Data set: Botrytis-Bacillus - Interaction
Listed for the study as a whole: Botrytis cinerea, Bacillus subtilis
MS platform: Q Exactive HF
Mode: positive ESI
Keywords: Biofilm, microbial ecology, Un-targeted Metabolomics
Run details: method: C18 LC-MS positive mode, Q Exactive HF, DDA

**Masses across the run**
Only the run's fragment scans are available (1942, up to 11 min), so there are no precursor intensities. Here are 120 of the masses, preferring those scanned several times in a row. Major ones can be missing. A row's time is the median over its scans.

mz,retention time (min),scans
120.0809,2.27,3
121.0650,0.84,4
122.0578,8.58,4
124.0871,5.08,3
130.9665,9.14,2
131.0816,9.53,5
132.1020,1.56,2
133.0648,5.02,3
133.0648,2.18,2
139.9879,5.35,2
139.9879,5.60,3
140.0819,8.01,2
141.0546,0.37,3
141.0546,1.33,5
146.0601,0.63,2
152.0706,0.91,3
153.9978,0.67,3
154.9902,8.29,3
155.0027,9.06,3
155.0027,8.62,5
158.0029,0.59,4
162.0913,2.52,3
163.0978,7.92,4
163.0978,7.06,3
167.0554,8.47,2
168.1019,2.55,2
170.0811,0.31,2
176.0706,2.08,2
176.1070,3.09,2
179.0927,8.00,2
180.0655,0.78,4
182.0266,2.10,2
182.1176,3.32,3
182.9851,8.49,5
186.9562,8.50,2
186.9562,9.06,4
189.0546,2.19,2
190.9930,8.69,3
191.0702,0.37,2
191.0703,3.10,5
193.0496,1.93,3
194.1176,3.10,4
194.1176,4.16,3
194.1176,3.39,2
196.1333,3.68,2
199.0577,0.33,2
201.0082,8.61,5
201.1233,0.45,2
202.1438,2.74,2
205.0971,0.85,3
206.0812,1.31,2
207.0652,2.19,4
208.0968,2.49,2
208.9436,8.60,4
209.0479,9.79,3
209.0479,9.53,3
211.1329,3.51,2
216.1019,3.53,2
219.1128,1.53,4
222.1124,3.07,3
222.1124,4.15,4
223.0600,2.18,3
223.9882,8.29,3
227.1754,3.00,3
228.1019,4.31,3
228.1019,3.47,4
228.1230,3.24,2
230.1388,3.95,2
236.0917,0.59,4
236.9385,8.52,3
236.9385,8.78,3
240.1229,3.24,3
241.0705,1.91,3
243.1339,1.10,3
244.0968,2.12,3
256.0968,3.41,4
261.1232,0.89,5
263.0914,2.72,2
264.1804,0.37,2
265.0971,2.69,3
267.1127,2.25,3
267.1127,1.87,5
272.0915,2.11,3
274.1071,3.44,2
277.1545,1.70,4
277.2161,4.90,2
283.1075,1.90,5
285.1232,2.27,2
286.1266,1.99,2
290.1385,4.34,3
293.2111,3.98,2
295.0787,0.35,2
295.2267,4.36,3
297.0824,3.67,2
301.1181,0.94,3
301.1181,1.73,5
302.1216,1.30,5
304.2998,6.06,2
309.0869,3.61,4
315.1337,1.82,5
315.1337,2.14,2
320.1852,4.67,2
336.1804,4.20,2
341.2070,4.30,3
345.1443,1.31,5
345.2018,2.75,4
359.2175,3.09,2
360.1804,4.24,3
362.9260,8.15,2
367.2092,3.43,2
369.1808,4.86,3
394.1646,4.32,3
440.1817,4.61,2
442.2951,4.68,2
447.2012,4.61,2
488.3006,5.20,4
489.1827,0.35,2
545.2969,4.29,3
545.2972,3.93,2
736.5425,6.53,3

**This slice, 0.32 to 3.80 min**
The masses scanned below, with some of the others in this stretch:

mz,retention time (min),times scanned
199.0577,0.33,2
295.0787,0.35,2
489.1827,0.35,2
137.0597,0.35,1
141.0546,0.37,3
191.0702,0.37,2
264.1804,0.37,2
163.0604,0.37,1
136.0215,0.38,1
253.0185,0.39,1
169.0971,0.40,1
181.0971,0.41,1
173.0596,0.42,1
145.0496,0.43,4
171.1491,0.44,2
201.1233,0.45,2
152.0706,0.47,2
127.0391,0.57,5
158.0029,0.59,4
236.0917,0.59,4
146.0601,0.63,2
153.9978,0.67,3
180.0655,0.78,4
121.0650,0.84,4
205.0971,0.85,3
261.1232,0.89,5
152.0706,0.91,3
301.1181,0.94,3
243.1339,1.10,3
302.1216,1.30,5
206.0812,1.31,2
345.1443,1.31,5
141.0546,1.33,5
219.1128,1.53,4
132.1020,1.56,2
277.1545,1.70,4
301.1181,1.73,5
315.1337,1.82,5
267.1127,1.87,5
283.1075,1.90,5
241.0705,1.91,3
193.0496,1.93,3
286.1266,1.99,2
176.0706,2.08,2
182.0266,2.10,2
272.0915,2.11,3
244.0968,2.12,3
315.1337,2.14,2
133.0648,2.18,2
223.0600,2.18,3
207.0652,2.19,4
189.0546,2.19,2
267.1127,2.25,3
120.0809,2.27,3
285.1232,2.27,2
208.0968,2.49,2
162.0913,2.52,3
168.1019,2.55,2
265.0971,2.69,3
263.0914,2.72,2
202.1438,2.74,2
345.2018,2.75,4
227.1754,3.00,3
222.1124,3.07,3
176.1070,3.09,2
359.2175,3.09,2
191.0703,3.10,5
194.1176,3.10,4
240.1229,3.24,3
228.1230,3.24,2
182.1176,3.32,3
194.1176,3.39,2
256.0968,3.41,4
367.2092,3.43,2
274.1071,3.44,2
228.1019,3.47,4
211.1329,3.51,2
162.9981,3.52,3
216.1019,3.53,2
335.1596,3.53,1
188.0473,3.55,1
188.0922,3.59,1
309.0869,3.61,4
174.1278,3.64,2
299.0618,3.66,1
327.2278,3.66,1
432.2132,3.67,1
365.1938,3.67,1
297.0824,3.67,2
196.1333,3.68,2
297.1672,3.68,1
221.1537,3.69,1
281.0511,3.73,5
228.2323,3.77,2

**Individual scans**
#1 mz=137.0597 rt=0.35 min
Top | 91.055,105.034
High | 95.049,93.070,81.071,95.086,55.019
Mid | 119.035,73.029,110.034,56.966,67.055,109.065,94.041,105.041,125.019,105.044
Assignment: C8H9O2+; most likely C8H8O2 as [M+H]+. No structure assigned.
Annotated peaks: m/z 55.019 C3H3O+ loss of C5H6O | m/z 67.055 C5H7+ loss of C3H2O2 | m/z 73.029 C3H5O2+ loss of C5H4 | m/z 81.071 C6H9+ loss of C2O2 | m/z 91.055 C7H7+ loss of CH2O2 | m/z 93.070 C7H9+ loss of CO2 | m/z 94.041 C6H6O+• | m/z 95.049 C6H7O+ loss of C2H2O | m/z 105.034 C7H5O+ loss of CH4O | m/z 109.065 C7H9O+ loss of CO

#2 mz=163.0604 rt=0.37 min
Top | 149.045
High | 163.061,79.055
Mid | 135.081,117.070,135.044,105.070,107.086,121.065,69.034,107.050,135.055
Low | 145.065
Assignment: Reads as siloxane background ion.

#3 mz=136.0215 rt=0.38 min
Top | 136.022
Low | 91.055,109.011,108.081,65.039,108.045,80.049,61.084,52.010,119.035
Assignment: Tentative composition C7H6NS+. This scan alone may not settle the call.

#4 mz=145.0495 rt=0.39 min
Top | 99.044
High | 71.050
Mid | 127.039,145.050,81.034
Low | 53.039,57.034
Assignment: Composition C6H9O4+; not identified further. Possibly formed in the source.
Annotated peaks: m/z 53.039 C4H5+ loss of C2H4O4 | m/z 57.034 C3H5O+ loss of C3H4O3 | m/z 71.050 C4H7O+ loss of C2H2O3 | m/z 81.034 C5H5O+ loss of CH2O2 + H2O | m/z 99.044 C5H7O2+ loss of CH2O2 | m/z 127.039 C6H7O3+ loss of H2O | m/z 145.050 C6H9O4+ precursor

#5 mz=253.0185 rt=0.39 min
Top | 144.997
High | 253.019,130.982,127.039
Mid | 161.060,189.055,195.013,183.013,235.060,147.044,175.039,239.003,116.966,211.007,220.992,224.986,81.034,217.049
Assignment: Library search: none. No formula scored well. Precursor loses C2H4 to 224.986, CH4O to 220.992, C2H2O to 211.007. Low-mass fragments fit 127.039 C6H7O3+, 81.034 C5H5O+.

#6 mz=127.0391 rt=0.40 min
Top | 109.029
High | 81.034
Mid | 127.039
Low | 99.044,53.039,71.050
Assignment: Composition C6H7O3+; not identified further.
Annotated peaks: m/z 53.039 C4H5+ loss of C2H2O3 | m/z 71.050 C4H7O+ loss of C2O2 | m/z 81.034 C5H5O+ loss of CH2O2 | m/z 99.044 C5H7O2+ loss of CO | m/z 109.029 C6H5O2+ loss of H2O | m/z 127.039 C6H7O3+ precursor

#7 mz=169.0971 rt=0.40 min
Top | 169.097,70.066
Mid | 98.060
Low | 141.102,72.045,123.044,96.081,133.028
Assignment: Tentatively Cyclo(-Ala-Pro), CC1N=C(O)C2CCCN2C1=O (C8H12N2O2, [M+H]+). Likely class: Carboxylic acids and derivatives.
Annotated peaks: m/z 70.066 C4H8N+ loss of C4H5NO2 | m/z 72.045 C3H6NO+ loss of C5H7NO | m/z 96.081 C6H10N+ loss of C2H3NO2 | m/z 98.060 C5H8NO+ loss of C3H5NO | m/z 123.044 C7H7O2+ loss of CH6N2 | m/z 141.102 C7H13N2O+ loss of CO | m/z 169.097 C8H13N2O2+ precursor
Possible structures for C8H12N2O2 [M+H]+ (probability): 0.70 Cyclo(-Ala-Pro), CC1N=C(O)C2CCCN2C1=O | 0.30 not listed

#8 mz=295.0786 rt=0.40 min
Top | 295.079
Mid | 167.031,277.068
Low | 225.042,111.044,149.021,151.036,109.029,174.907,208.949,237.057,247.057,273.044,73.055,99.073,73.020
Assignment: C12H16NaO7+; most likely C12H16O7 as [M+Na]+. No structure assigned.
Annotated peaks: m/z 109.029 C6H5O2+ | m/z 111.044 C6H7O2+ | m/z 149.021 C6H6NaO3+ | m/z 151.036 C6H8NaO3+ | m/z 167.031 C6H8NaO4+ | m/z 247.057 C11H12NaO5+ loss of CH4O2 | m/z 277.068 C12H14NaO6+ loss of H2O | m/z 295.079 C12H16NaO7+ precursor

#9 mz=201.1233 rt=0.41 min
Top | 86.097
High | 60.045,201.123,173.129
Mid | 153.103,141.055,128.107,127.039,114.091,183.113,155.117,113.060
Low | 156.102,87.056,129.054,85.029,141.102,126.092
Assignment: C9H17N2O3+; most likely C9H16N2O3 as [M+H]+. No structure assigned. Likely class: Carboxylic acids and derivatives.
Annotated peaks: m/z 60.045 C2H6NO+ | m/z 85.029 C4H5O2+ | m/z 86.097 C5H12N+ | m/z 87.056 C3H7N2O+ | m/z 113.060 C6H9O2+ loss of C3H8N2O | m/z 114.091 C6H12NO+ loss of C3H5NO2 | m/z 126.092 C7H12NO+ loss of C2H5NO2 | m/z 127.039 C6H7O3+ loss of C3H10N2 | m/z 128.107 C7H14NO+ loss of C2H3NO2 | m/z 129.054 C6H9O3+ loss of C3H8N2 | m/z 141.055 C7H9O3+ loss of C2H8N2 | m/z 141.102 C7H13N2O+ loss of C2H4O2 | m/z 153.103 C8H13N2O+ loss of CH4O2 | m/z 155.117 C8H15N2O+ loss of CH2O2 | m/z 156.102 C8H14NO2+ loss of CH3NO | m/z 173.129 C8H17N2O2+ loss of CO | m/z 183.113 C9H15N2O2+ loss of H2O | m/z 201.123 C9H17N2O3+ precursor

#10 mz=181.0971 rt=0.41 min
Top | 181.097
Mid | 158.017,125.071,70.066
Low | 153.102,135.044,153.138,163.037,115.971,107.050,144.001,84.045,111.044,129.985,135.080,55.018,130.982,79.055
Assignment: Tentative composition C9H13N2O2+.
Annotated peaks: m/z 55.018 C3H3O+ | m/z 70.066 C4H8N+ | m/z 79.055 C6H7+ | m/z 84.045 C4H6NO+ loss of C5H7NO | m/z 107.050 C7H7O+ loss of C2H6N2O | m/z 111.044 C6H7O2+ loss of C3H6N2 | m/z 125.071 C6H9N2O+ loss of C3H4O | m/z 135.044 C8H7O2+ loss of CH6N2 | m/z 153.102 C8H13N2O+ loss of CO | m/z 181.097 C9H13N2O2+ precursor

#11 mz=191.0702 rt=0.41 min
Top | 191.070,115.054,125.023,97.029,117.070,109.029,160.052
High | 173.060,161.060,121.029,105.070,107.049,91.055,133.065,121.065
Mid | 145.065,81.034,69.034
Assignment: Composition C11H11O3+; not identified further.
Annotated peaks: m/z 69.034 C4H5O+ | m/z 81.034 C5H5O+ | m/z 91.055 C7H7+ | m/z 97.029 C5H5O2+ loss of C6H6O | m/z 105.070 C8H9+ loss of C3H2O3 | m/z 107.049 C7H7O+ loss of C4H4O2 | m/z 109.029 C6H5O2+ loss of C5H6O | m/z 115.054 C9H7+ loss of C2H4O3 | m/z 117.070 C9H9+ loss of C2H2O3 | m/z 121.029 C7H5O2+ loss of C4H6O | m/z 121.065 C8H9O+ loss of C3H2O2 | m/z 125.023 C6H5O3+ loss of C5H6 | m/z 133.065 C9H9O+ loss of C2H2O2 | m/z 145.065 C10H9O+ loss of CH2O2 | m/z 160.052 C10H8O2+• | m/z 161.060 C10H9O2+ loss of CH2O | m/z 173.060 C11H9O2+ loss of H2O | m/z 191.070 C11H11O3+ precursor

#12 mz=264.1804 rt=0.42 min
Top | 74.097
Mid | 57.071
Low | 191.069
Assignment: Composition C12H26NO5+; not identified further.
Annotated peaks: m/z 57.071 C4H9+ | m/z 74.097 C4H12N+

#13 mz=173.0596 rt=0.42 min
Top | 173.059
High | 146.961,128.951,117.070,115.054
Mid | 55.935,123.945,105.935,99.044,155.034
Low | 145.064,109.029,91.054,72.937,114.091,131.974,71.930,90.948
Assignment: Tentative composition C11H9O2+. Much of the strong signal is not assigned to this ion.

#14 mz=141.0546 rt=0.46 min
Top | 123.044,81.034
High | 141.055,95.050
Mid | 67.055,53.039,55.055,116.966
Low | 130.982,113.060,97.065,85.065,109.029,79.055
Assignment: Composition C7H9O3+; not identified further.
Annotated peaks: m/z 53.039 C4H5+ loss of C3H4O3 | m/z 55.055 C4H7+ loss of C3H2O3 | m/z 67.055 C5H7+ loss of C2H2O3 | m/z 79.055 C6H7+ loss of CH2O3 | m/z 81.034 C5H5O+ loss of C2H4O2 | m/z 85.065 C5H9O+ loss of C2O2 | m/z 95.050 C6H7O+ loss of CH2O2 | m/z 97.065 C6H9O+ loss of CO2 | m/z 109.029 C6H5O2+ loss of CH4O | m/z 113.060 C6H9O2+ loss of CO | m/z 123.044 C7H7O2+ loss of H2O | m/z 141.055 C7H9O3+ precursor

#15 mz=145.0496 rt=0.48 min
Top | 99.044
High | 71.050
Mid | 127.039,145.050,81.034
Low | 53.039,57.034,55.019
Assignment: Composition C6H9O4+; not identified further. Possibly formed in the source.
Annotated peaks: m/z 53.039 C4H5+ loss of C2H4O4 | m/z 55.019 C3H3O+ loss of C3H6O3 | m/z 57.034 C3H5O+ loss of C3H4O3 | m/z 71.050 C4H7O+ loss of C2H2O3 | m/z 81.034 C5H5O+ loss of CH2O2 + H2O | m/z 99.044 C5H7O2+ loss of CH2O2 | m/z 127.039 C6H7O3+ loss of H2O | m/z 145.050 C6H9O4+ precursor

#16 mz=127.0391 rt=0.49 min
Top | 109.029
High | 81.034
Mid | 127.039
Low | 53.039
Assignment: Composition C6H7O3+; not identified further.
Annotated peaks: m/z 53.039 C4H5+ loss of C2H2O3 | m/z 81.034 C5H5O+ loss of CH2O2 | m/z 109.029 C6H5O2+ loss of H2O | m/z 127.039 C6H7O3+ precursor

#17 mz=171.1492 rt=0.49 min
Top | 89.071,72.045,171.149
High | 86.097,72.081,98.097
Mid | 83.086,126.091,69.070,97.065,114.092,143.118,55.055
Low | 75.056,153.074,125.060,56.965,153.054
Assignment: C9H19N2O+; most likely C9H18N2O as [M+H]+. No structure assigned.
Annotated peaks: m/z 55.055 C4H7+ | m/z 69.070 C5H9+ | m/z 72.045 C3H6NO+ loss of C6H13N | m/z 72.081 C4H10N+ loss of C5H9NO | m/z 75.056 C2H7N2O+ loss of C7H12 | m/z 83.086 C6H11+ loss of C3H8N2O | m/z 86.097 C5H12N+ loss of C4H7NO | m/z 89.071 C3H9N2O+ loss of C6H10 | m/z 97.065 C6H9O+ loss of C3H10N2 | m/z 98.097 C6H12N+ loss of C3H7NO | m/z 114.092 C6H12NO+ loss of C3H7N | m/z 126.091 C7H12NO+ loss of C2H7N | m/z 143.118 C7H15N2O+ loss of C2H4 | m/z 171.149 C9H19N2O+ precursor
Possible structures for C9H18N2O [M+H]+ (probability): 0.36 3-Cyclohexyl-1,1-dimethylurea, CN(C)C(=O)NC1CCCCC1 | 0.64 not listed

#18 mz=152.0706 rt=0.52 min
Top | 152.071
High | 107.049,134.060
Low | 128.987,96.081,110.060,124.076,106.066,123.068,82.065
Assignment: Comes out with scan 7, and the two masses fit one molecule, C8H12N2O2, as [M+H]+ there and [M+H-NH3]+ here. So this ion is probably C8H10NO2+.
Annotated peaks: m/z 82.065 C5H8N+ loss of C3H2O2 | m/z 96.081 C6H10N+ loss of C2O2 | m/z 106.066 C7H8N+ loss of CH2O2 | m/z 107.049 C7H7O+ loss of CH3NO | m/z 110.060 C6H8NO+ loss of C2H2O | m/z 124.076 C7H10NO+ loss of CO | m/z 134.060 C8H8NO+ loss of H2O | m/z 152.071 C8H10NO2+ precursor
Possible structures for C8H9NO2 [M+H]+ (probability): 0.21 Acetaminophen, CC(=O)Nc1ccc(O)cc1 | 0.06 Mandelamide, NC(=O)C(O)c1ccccc1 | 0.04 4-Hydroxyphenylacetamide, NC(=O)Cc1ccc(O)cc1 | 0.69 not listed

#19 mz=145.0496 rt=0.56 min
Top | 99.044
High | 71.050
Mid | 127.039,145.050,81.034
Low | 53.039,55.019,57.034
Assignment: Composition C6H9O4+; not identified further. Possibly formed in the source.
Annotated peaks: m/z 53.039 C4H5+ loss of C2H4O4 | m/z 55.019 C3H3O+ loss of C3H6O3 | m/z 57.034 C3H5O+ loss of C3H4O3 | m/z 71.050 C4H7O+ loss of C2H2O3 | m/z 81.034 C5H5O+ loss of CH2O2 + H2O | m/z 99.044 C5H7O2+ loss of CH2O2 | m/z 127.039 C6H7O3+ loss of H2O | m/z 145.050 C6H9O4+ precursor

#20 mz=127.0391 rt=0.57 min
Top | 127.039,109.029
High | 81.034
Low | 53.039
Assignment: Composition C6H7O3+; not identified further.
Annotated peaks: m/z 53.039 C4H5+ loss of C2H2O3 | m/z 81.034 C5H5O+ loss of CH2O2 | m/z 109.029 C6H5O2+ loss of H2O | m/z 127.039 C6H7O3+ precursor

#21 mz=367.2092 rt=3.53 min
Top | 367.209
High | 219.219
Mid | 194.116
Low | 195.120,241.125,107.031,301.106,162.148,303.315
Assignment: Tentative composition C18H32NaO6+. This scan alone may not settle the call.

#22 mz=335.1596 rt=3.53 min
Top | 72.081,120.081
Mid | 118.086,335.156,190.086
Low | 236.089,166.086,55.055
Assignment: Tentative composition C17H23N2O5+.
Annotated peaks: m/z 55.055 C4H7+ | m/z 72.081 C4H10N+ | m/z 118.086 C5H12NO2+ | m/z 120.081 C8H10N+ | m/z 166.086 C9H12NO2+ | m/z 190.086 C11H12NO2+

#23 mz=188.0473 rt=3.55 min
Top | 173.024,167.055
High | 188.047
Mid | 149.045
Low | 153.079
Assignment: Reads as siloxane background ion.

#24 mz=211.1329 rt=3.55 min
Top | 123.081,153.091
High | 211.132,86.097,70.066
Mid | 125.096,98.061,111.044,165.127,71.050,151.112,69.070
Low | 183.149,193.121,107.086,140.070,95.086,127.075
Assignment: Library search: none. No formula scored well. Precursor loses CH2O2 to 165.127, C2H4O2 to 151.112. Low-mass fragments fit 165.127 C11H17O+, 151.112 C10H15O+, 125.096 C8H13O+, 123.081 C8H11O+, 111.044 C6H7O2+, 107.086 C8H11+, 86.097 C5H12N+, 71.050 C4H7O+, 69.070 C5H9+. Often a marker: 86.097 (leucine or isoleucine immonium); isomers are possible.

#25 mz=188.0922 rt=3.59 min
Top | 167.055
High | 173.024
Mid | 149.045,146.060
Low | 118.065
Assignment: Reads as siloxane background ion.

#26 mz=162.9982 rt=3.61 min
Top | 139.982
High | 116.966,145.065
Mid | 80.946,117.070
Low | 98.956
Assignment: Reads as inorganic or metal-containing ion.

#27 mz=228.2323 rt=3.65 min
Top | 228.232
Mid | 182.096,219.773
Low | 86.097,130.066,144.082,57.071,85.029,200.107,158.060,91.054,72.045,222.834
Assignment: Composition C14H30NO+; not identified further. This scan alone may not settle the call.

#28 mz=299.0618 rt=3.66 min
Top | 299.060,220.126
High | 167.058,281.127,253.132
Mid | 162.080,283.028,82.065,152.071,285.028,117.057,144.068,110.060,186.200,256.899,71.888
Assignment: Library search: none. No formula scored well. Low-mass fragments fit 152.071 C8H10NO2+, 110.060 C6H8NO+, 82.065 C5H8N+.

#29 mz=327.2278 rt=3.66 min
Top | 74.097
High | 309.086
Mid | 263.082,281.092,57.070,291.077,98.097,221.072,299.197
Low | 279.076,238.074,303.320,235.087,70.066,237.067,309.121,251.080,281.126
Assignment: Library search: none. No formula scored well. Precursor loses C2H4 to 299.197. Low-mass fragments fit 98.097 C6H12N+, 74.097 C4H12N+, 70.066 C4H8N+.

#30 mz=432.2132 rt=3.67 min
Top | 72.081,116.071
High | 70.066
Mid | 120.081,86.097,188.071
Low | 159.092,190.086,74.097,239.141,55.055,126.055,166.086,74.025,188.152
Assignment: Tentative composition C22H30N3O6+.
Annotated peaks: m/z 55.055 C4H7+ | m/z 70.066 C4H8N+ | m/z 72.081 C4H10N+ | m/z 74.025 C2H4NO2+ | m/z 74.097 C4H12N+ | m/z 86.097 C5H12N+ | m/z 116.071 C5H10NO2+ | m/z 120.081 C8H10N+ | m/z 126.055 C6H8NO2+ | m/z 159.092 C10H11N2+ | m/z 166.086 C9H12NO2+ | m/z 188.071 C11H10NO2+ | m/z 190.086 C11H12NO2+

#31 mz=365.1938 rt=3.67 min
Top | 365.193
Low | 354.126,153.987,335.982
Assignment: Tentative composition C18H30NaO6+. This ion alone may not settle the call.

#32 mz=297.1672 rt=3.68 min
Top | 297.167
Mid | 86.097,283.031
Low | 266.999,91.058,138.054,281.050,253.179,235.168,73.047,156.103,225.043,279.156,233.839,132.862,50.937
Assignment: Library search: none. No formula scored well. Precursor loses CO2 to 253.179. Low-mass fragments fit 86.097 C5H12N+. Often a marker: 86.097 (leucine or isoleucine immonium); isomers are possible.

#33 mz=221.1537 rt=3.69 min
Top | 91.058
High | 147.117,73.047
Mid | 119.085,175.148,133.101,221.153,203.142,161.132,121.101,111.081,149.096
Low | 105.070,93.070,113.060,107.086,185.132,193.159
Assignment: Composition C14H21O2+; not identified further.
Annotated peaks: m/z 93.070 C7H9+ | m/z 105.070 C8H9+ | m/z 107.086 C8H11+ | m/z 111.081 C7H11O+ | m/z 113.060 C6H9O2+ | m/z 119.085 C9H11+ | m/z 121.101 C9H13+ | m/z 133.101 C10H13+ loss of C4H8O2 | m/z 147.117 C11H15+ loss of C3H6O2 | m/z 149.096 C10H13O+ loss of C4H8O | m/z 161.132 C12H17+ loss of C2H4O2 | m/z 175.148 C13H19+ loss of CH2O2 | m/z 185.132 C14H17+ loss of 2 H2O | m/z 193.159 C13H21O+ loss of CO | m/z 221.153 C14H21O2+ precursor

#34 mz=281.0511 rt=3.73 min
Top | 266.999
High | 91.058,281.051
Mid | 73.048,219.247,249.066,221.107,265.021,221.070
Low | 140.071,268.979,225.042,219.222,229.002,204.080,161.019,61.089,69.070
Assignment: Reads as siloxane background ion.

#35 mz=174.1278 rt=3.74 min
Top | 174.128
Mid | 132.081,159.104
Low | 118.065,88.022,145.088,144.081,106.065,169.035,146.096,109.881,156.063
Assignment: [M+H]+ of C12H15N, probably 2,2,4-Trimethyl-1,2-dihydroquinoline, CC1=CC(C)(C)Nc2ccccc21. Likely class: Quinolines and derivatives.
Annotated peaks: m/z 106.065 C7H8N+ loss of C5H8 | m/z 118.065 C8H8N+ loss of C4H8 | m/z 132.081 C9H10N+ loss of C3H6 | m/z 144.081 C10H10N+ loss of C2H6 | m/z 145.088 C10H11N+• | m/z 146.096 C10H12N+ loss of C2H4 | m/z 159.104 C11H13N+• | m/z 174.128 C12H16N+ precursor
Possible structures for C12H15N [M+H]+ (probability): 0.84 2,2,4-Trimethyl-1,2-dihydroquinoline, CC1=CC(C)(C)Nc2ccccc21 | 0.16 not listed

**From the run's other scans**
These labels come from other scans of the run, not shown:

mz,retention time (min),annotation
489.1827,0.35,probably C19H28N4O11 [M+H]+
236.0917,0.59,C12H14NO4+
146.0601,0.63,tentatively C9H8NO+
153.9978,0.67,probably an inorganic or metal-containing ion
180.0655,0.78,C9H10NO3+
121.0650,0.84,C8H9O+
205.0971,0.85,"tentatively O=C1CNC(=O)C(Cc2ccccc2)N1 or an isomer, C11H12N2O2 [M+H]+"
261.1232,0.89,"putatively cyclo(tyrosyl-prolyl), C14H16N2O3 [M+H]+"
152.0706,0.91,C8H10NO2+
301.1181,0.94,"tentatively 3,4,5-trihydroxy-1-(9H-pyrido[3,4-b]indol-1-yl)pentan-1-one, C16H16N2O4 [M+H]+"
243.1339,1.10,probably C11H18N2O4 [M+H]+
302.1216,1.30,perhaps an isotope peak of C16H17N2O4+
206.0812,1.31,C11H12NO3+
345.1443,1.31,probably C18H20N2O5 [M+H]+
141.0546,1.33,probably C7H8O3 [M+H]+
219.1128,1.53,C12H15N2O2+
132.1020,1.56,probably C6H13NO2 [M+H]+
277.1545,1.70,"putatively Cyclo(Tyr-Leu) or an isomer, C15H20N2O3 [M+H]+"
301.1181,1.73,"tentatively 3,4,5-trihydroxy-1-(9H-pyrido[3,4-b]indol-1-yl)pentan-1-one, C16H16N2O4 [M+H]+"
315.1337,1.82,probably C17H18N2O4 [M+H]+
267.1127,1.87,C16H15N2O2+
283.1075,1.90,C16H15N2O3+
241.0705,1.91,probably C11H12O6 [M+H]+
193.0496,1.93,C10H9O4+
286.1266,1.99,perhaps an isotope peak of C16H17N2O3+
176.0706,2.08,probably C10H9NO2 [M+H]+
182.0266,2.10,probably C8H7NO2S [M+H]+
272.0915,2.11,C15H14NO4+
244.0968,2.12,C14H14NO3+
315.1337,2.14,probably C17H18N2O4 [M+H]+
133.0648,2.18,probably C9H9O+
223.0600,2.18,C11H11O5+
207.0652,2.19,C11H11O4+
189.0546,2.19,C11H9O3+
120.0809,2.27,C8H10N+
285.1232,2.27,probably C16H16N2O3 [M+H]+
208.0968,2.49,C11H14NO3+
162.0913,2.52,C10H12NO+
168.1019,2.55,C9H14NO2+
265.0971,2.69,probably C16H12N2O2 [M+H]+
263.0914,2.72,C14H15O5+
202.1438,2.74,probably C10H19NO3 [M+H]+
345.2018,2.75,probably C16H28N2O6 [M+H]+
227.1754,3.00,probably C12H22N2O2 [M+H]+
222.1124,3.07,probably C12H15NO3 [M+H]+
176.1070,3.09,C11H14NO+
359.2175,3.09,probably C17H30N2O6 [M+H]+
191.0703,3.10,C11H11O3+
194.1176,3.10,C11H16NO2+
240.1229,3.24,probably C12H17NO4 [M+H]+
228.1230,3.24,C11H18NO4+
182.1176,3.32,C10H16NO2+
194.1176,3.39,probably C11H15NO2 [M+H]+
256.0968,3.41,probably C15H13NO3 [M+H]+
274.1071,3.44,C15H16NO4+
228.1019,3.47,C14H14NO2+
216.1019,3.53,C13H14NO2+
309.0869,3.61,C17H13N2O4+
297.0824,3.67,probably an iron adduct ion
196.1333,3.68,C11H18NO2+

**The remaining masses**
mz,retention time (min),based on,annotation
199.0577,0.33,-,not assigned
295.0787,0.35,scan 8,probably C12H16O7 [M+Na]+
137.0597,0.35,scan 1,probably C8H8O2 [M+H]+
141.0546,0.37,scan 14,C7H9O3+
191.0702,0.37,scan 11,C11H11O3+
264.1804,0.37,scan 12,C12H26NO5+
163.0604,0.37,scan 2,probably a siloxane background ion
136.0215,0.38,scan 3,tentatively C7H6NS+
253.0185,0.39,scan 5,not assigned
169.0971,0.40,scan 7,"tentatively Cyclo(-Ala-Pro), C8H12N2O2 [M+H]+"
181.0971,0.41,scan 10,tentatively C9H13N2O2+
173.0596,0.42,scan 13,tentatively C11H9O2+ (the spectrum may be mixed)
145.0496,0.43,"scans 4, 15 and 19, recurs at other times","C6H9O4+ (perhaps background, or a peak's tail)"
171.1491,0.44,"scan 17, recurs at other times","probably C9H18N2O [M+H]+ (perhaps background, or a peak's tail)"
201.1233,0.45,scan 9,probably C9H16N2O3 [M+H]+
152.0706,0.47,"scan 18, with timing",probably [M+H-NH3]+ of the molecule that gives 169.0971 (tentatively Cyclo(-Ala-Pro))
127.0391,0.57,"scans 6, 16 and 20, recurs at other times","C6H7O3+ (perhaps background, or a peak's tail)"
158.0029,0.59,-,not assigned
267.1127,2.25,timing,probably [M+H-H2O]+ of the molecule that gives 285.1232 (C16H16N2O3)
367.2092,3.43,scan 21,tentatively C18H32NaO6+
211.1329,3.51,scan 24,not assigned
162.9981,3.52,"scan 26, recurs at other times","probably an inorganic or metal-containing ion (perhaps background, or a peak's tail)"
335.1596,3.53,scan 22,tentatively C17H23N2O5+
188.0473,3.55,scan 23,probably a siloxane background ion
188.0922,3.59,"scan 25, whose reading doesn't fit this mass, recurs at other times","not assigned (perhaps background, or a peak's tail)"
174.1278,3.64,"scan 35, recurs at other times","likely 2,2,4-Trimethyl-1,2-dihydroquinoline, C12H15N [M+H]+, usually a lab contaminant (perhaps background, or a peak's tail)"
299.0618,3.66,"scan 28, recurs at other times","not assigned (perhaps background, or a peak's tail)"
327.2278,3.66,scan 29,not assigned
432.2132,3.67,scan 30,tentatively C22H30N3O6+
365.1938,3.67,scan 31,tentatively C18H30NaO6+
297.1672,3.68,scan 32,not assigned
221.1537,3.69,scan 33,C14H21O2+
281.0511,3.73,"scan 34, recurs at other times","probably a siloxane background ion (perhaps background, or a peak's tail)"
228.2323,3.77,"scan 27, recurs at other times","probably C14H30NO+ (perhaps background, or a peak's tail)"

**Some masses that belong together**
- At 0.40 min, 2 masses probably come from one molecule, tentatively Cyclo(-Ala-Pro) (C8H12N2O2): 169.0971 [M+H]+ and 152.0706 [M+H-NH3]+.
- At 2.27 min, 2 masses probably come from one molecule, C16H16N2O3: 285.1232 [M+H]+ and 267.1127 [M+H-H2O]+.